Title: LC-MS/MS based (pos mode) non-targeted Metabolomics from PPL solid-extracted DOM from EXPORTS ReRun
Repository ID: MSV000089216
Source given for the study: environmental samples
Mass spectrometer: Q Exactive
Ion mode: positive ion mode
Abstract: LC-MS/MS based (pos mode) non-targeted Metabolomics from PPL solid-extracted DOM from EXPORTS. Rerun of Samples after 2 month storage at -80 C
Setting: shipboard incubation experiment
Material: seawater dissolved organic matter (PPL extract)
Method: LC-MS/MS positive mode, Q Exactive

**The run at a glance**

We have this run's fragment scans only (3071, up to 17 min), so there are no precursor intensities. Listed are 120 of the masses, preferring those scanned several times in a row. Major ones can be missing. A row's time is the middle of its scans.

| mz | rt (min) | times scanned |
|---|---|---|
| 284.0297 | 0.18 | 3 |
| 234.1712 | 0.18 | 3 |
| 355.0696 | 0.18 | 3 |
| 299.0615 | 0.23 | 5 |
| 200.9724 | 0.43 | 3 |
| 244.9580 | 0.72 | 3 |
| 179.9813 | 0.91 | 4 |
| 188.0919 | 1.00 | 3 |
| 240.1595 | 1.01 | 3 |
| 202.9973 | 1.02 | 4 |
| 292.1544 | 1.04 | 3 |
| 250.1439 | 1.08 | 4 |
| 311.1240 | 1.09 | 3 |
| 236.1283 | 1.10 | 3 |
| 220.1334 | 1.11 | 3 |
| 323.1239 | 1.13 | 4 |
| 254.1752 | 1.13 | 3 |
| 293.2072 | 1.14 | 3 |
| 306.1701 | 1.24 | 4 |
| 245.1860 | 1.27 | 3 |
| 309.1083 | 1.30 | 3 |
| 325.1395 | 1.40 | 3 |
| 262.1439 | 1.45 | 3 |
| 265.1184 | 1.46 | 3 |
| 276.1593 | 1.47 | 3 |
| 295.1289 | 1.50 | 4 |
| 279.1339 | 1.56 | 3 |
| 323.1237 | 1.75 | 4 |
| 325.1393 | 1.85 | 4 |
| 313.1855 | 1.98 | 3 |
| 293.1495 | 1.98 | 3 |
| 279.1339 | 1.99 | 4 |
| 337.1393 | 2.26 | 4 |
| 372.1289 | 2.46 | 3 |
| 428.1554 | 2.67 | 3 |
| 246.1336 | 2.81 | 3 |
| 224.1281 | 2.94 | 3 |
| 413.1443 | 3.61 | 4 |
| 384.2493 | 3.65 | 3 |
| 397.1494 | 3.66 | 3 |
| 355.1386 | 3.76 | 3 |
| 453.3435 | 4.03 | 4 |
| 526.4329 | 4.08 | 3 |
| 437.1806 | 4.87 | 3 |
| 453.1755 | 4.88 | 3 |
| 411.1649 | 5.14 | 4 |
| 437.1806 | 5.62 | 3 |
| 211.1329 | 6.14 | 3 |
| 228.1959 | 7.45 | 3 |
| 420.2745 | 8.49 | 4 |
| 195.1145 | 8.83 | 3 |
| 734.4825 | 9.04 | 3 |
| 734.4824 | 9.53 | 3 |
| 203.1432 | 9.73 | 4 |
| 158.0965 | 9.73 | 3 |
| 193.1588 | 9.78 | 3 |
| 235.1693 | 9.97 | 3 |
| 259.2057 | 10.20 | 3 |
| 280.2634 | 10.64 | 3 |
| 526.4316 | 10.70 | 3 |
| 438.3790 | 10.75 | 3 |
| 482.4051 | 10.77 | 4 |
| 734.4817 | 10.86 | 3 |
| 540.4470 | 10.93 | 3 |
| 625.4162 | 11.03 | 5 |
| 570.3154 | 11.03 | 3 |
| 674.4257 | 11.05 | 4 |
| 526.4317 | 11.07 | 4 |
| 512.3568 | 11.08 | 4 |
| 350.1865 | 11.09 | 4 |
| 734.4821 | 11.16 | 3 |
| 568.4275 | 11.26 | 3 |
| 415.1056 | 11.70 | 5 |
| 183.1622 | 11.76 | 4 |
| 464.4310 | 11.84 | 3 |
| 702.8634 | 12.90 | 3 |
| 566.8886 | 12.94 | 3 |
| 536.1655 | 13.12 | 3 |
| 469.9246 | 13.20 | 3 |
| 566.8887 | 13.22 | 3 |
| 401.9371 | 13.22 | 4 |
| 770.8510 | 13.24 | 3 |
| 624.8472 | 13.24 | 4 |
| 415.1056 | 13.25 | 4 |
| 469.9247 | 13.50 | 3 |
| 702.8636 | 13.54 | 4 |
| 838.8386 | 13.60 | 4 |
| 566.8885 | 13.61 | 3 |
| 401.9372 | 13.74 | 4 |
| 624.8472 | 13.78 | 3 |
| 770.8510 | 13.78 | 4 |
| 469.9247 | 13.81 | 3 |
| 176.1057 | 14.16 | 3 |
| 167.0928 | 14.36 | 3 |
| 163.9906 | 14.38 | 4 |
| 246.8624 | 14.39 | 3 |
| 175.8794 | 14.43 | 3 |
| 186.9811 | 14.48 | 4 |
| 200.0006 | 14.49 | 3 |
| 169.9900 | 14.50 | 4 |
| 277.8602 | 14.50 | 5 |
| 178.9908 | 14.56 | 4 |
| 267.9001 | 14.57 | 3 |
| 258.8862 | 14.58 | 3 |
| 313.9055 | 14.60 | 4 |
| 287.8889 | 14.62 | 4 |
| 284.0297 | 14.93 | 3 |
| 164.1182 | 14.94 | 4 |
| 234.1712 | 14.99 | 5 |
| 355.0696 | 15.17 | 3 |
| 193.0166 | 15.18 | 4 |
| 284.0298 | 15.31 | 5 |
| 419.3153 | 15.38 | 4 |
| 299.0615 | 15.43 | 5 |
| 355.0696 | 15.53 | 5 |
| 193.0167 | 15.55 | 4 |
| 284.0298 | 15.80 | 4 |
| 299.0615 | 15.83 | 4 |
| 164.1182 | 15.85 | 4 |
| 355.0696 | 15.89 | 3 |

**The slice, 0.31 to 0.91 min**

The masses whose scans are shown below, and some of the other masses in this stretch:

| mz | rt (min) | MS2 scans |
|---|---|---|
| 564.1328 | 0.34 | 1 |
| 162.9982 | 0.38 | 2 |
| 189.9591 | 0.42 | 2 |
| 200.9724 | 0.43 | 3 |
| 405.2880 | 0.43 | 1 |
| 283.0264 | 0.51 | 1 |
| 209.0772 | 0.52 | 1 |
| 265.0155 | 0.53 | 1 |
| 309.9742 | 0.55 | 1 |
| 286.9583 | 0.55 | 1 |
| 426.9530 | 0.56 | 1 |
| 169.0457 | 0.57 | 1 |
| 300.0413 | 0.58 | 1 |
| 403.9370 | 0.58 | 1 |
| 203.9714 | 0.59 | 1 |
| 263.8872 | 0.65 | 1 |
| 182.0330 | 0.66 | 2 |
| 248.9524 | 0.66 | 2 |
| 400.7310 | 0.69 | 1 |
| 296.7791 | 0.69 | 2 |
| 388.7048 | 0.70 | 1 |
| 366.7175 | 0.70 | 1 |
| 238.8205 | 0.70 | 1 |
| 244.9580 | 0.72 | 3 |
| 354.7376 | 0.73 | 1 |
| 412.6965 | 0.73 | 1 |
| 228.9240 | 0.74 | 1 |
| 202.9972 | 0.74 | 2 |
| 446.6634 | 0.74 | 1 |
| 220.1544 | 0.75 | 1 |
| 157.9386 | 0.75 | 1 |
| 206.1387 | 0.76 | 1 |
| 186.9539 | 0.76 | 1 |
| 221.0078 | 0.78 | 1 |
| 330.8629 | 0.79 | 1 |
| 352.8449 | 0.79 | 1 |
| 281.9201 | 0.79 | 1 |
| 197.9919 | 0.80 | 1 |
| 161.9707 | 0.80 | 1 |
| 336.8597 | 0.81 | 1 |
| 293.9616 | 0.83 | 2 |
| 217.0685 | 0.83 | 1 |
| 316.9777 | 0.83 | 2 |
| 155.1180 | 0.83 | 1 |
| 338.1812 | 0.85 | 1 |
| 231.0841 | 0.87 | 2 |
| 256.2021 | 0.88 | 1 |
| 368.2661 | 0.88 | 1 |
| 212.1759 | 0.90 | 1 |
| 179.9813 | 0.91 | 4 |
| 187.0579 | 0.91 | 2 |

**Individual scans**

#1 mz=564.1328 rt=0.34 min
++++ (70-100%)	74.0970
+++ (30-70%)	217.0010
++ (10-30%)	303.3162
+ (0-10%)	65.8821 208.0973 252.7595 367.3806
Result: Small ions: 74.0970 C4H12N+. Formula candidates: C29H26NO9S+, score 0.28.

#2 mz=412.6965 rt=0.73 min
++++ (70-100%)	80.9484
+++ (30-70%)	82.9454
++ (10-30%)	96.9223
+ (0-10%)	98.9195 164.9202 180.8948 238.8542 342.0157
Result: Reads as inorganic or metal-containing ion.

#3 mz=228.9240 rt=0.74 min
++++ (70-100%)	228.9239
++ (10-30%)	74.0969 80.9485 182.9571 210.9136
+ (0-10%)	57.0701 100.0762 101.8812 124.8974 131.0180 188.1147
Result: Reads as inorganic or metal-containing ion.

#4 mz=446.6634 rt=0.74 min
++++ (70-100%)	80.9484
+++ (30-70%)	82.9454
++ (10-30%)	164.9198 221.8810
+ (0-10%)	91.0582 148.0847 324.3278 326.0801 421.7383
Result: Reads as inorganic or metal-containing ion.

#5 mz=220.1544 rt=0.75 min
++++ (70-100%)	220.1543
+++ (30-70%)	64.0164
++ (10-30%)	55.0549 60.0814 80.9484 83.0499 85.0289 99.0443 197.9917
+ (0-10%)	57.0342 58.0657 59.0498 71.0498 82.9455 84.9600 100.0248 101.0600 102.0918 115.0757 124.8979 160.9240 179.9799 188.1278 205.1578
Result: Composition C10H22NO4+; not identified further.
Peak assignments:
- 55.0549 C4H7+
- 57.0342 C3H5O+
- 58.0657 C3H8N+
- 59.0498 C3H7O+
- 60.0814 C3H10N+
- 71.0498 C4H7O+
- 83.0499 C5H7O+
- 85.0289 C4H5O2+
- 99.0443 C5H7O2+
- 101.0600 C5H9O2+
- 102.0918 C5H12NO+
- 115.0757 C6H11O2+
- 188.1278 C9H18NO3+ loss of CH4O
- 220.1543 C10H22NO4+ (precursor)
Possible structures for C10H22NO4 [M]+ (probability):
- 28% COC1OC(C)C(O)C([N+](C)(C)C)C1O
- 4% COC1OC(C)C(O)C(O)C1[N+](C)(C)C (in silico)
- 68% other

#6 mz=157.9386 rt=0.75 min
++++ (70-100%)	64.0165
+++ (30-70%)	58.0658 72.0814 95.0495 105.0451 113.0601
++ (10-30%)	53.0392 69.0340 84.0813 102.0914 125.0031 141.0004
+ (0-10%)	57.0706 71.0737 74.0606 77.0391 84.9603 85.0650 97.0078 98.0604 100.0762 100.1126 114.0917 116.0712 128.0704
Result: Not annotated.

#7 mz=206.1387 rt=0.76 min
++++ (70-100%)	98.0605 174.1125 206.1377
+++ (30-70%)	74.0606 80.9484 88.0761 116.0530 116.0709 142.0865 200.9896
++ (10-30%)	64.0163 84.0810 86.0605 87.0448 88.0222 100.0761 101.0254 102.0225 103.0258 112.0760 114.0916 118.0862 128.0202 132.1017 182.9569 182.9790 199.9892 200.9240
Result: Likely formula C9H19NO4 ([M+H]+, ion C9H20NO4+).
Peak assignments:
- 74.0606 C3H8NO+
- 84.0810 C5H10N+
- 86.0605 C4H8NO+
- 87.0448 C4H7O2+
- 88.0761 C4H10NO+
- 98.0605 C5H8NO+
- 100.0761 C5H10NO+
- 112.0760 C6H10NO+
- 114.0916 C6H12NO+ loss of C3H8O3
- 116.0709 C5H10NO2+ loss of C4H10O2
- 118.0862 C5H12NO2+ loss of C4H8O2
- 132.1017 C6H14NO2+ loss of C3H6O2
- 142.0865 C7H12NO2+
- 174.1125 C8H16NO3+ loss of CH4O
- 206.1377 C9H20NO4+ (precursor)
Possible structures for C9H19NO4 [M+H]+ (probability):
- 17% 4-(dimethylamino)-2-methoxy-6-methyloxane-3,5-diol, COC1OC(C)C(O)C(N(C)C)C1O
- 83% other

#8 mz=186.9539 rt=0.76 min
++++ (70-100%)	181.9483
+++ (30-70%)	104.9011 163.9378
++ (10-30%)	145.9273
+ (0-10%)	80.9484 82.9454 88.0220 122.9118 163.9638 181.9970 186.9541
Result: Reads as inorganic or metal-containing ion.

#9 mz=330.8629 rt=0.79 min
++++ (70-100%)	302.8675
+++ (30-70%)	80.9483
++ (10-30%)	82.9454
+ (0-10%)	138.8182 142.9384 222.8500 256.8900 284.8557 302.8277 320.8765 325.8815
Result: Reads as inorganic or metal-containing ion.

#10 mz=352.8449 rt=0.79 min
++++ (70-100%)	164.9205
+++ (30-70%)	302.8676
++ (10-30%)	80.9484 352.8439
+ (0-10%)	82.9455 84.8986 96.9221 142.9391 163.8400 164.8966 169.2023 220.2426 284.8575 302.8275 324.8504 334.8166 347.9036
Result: Reads as inorganic or metal-containing ion.

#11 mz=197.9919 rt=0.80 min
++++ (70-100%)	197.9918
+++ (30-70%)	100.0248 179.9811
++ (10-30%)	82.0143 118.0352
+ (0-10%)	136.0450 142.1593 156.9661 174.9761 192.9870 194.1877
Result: Losses from the precursor: H2O to 179.9811, SO3 to 118.0352.

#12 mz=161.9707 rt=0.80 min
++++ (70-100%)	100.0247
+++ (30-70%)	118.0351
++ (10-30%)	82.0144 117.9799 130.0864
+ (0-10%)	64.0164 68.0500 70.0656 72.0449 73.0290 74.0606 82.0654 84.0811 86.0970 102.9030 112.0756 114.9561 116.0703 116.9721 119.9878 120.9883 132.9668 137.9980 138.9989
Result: Losses from the precursor: SO3 to 82.0144.

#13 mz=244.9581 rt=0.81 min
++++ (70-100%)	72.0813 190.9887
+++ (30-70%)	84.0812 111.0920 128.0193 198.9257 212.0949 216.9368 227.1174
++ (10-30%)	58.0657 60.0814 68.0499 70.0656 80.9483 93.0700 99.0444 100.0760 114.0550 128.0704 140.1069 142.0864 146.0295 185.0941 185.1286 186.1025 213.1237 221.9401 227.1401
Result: Reads as inorganic or metal-containing ion. A better scan would help confirm this.

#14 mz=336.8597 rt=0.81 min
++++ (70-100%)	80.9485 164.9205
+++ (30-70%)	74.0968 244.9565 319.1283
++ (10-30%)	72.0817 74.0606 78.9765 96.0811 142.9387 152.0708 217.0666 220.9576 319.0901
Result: Reads as inorganic or metal-containing ion. A better scan would help confirm this.

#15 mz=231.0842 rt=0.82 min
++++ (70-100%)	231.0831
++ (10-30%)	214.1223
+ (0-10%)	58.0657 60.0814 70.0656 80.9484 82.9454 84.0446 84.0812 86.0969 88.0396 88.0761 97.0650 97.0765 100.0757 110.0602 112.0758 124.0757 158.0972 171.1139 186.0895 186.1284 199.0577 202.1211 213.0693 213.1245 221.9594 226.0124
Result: Losses from the precursor: CH4O to 199.0577. Small ions: 158.0972 C11H12N+, 124.0757 C7H10NO+, 112.0758 C6H10NO+, 110.0602 C6H8NO+, 100.0757 C5H10NO+, 97.0765 C5H9N2+, 88.0761 C4H10NO+, 88.0396 C3H6NO2+, 84.0812 C5H10N+, 84.0446 C4H6NO+, 70.0656 C4H8N+, 60.0814 C3H10N+, 58.0657 C3H8N+.

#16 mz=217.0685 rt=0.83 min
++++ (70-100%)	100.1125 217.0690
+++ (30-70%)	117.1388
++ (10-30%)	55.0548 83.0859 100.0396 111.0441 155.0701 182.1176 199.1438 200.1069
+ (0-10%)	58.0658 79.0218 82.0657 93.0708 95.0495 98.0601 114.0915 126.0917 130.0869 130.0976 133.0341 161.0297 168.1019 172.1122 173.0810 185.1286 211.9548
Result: Small ions: 100.0396 C4H6NO2+, 98.0601 C5H8NO+, 82.0657 C5H8N+, 55.0548 C4H7+.

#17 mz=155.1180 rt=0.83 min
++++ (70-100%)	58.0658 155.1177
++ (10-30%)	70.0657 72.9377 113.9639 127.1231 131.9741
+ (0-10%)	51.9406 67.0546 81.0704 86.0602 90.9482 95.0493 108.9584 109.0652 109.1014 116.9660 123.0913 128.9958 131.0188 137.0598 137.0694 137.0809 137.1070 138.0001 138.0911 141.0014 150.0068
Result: Ion formula probably C8H15N2O+.
Peak assignments:
- 58.0658 C3H8N+ loss of C5H7NO
- 70.0657 C4H8N+ loss of C4H7NO
- 81.0704 C6H9+ loss of C2H6N2O
- 109.0652 C7H9O+ loss of CH6N2
- 127.1231 C7H15N2+ loss of CO
- 155.1177 C8H15N2O+ (precursor)

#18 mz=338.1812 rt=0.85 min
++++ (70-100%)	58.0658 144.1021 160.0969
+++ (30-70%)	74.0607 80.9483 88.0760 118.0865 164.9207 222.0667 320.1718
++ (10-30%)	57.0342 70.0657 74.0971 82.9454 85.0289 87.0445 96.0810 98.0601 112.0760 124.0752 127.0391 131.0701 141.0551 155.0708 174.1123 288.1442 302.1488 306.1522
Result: Likely formula C14H27NO8 ([M+H]+, ion C14H28NO8+). Likely class: Organooxygen compounds.
Peak assignments:
- 57.0342 C3H5O+
- 58.0658 C3H8N+
- 70.0657 C4H8N+
- 74.0607 C3H8NO+
- 74.0971 C4H12N+
- 85.0289 C4H5O2+
- 87.0445 C4H7O2+
- 88.0760 C4H10NO+
- 96.0810 C6H10N+
- 98.0601 C5H8NO+
- 112.0760 C6H10NO+
- 118.0865 C5H12NO2+
- 124.0752 C7H10NO+
- 127.0391 C6H7O3+
- 131.0701 C6H11O3+
- 141.0551 C7H9O3+
- 144.1021 C7H14NO2+
- 155.0708 C8H11O3+
- 160.0969 C7H14NO3+
- 174.1123 C8H16NO3+
- 288.1442 C13H22NO6+
- 320.1718 C14H26NO7+ loss of H2O

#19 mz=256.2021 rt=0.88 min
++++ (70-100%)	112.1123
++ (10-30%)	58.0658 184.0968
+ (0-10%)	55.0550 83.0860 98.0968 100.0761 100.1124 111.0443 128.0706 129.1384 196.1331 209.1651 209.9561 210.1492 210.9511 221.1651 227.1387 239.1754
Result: Likely formula C13H25N3O2 ([M+H]+, ion C13H26N3O2+).
Peak assignments:
- 58.0658 C3H8N+
- 98.0968 C6H12N+
- 100.0761 C5H10NO+
- 100.1124 C6H14N+
- 112.1123 C7H14N+
- 128.0706 C6H10NO2+
- 239.1754 C13H23N2O2+ loss of NH3

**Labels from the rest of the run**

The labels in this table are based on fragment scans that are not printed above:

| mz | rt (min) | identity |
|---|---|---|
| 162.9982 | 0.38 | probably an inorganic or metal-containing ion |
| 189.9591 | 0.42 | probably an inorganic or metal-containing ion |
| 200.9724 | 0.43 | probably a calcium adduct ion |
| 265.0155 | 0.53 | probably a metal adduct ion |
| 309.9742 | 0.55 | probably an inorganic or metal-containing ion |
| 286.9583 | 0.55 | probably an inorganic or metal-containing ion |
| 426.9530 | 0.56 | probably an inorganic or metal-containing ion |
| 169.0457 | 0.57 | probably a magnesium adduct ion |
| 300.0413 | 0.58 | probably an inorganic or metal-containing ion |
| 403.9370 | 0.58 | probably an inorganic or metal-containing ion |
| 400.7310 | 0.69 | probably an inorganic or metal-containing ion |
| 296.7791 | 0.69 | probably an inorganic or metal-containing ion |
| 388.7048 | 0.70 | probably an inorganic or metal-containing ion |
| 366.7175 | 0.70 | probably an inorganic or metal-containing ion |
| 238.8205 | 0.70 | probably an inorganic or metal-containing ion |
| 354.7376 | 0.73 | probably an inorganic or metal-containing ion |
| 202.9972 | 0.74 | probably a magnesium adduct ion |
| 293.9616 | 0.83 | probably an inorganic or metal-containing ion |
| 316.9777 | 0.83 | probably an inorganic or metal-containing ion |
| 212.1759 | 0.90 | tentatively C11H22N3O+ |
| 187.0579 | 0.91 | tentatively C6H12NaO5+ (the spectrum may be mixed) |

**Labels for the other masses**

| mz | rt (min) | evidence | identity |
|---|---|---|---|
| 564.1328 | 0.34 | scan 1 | unknown |
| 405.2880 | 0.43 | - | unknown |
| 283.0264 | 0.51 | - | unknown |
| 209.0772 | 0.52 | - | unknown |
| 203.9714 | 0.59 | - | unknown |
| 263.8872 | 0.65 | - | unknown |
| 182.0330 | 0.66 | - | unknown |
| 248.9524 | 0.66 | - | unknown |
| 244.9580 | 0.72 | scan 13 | probably an inorganic or metal-containing ion |
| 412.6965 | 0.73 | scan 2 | probably an inorganic or metal-containing ion |
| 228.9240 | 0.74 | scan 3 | probably an inorganic or metal-containing ion |
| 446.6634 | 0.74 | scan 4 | probably an inorganic or metal-containing ion |
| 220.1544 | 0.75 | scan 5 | C10H22NO4+ |
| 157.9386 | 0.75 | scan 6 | unknown |
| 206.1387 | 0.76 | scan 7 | probably C9H19NO4 [M+H]+ |
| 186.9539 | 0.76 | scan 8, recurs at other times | probably an inorganic or metal-containing ion (perhaps background, or a peak's tail) |
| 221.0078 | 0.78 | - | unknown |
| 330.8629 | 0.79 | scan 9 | probably an inorganic or metal-containing ion |
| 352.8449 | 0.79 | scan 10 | probably an inorganic or metal-containing ion |
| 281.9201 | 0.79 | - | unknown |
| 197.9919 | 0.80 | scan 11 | unknown |
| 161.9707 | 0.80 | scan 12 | unknown |
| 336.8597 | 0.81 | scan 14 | probably an inorganic or metal-containing ion |
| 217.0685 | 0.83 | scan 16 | unknown |
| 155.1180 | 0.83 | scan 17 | tentatively C8H15N2O+ |
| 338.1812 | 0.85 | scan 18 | probably C14H27NO8 [M+H]+ |
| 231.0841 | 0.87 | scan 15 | unknown |
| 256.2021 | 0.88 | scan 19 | probably C13H25N3O2 [M+H]+ |
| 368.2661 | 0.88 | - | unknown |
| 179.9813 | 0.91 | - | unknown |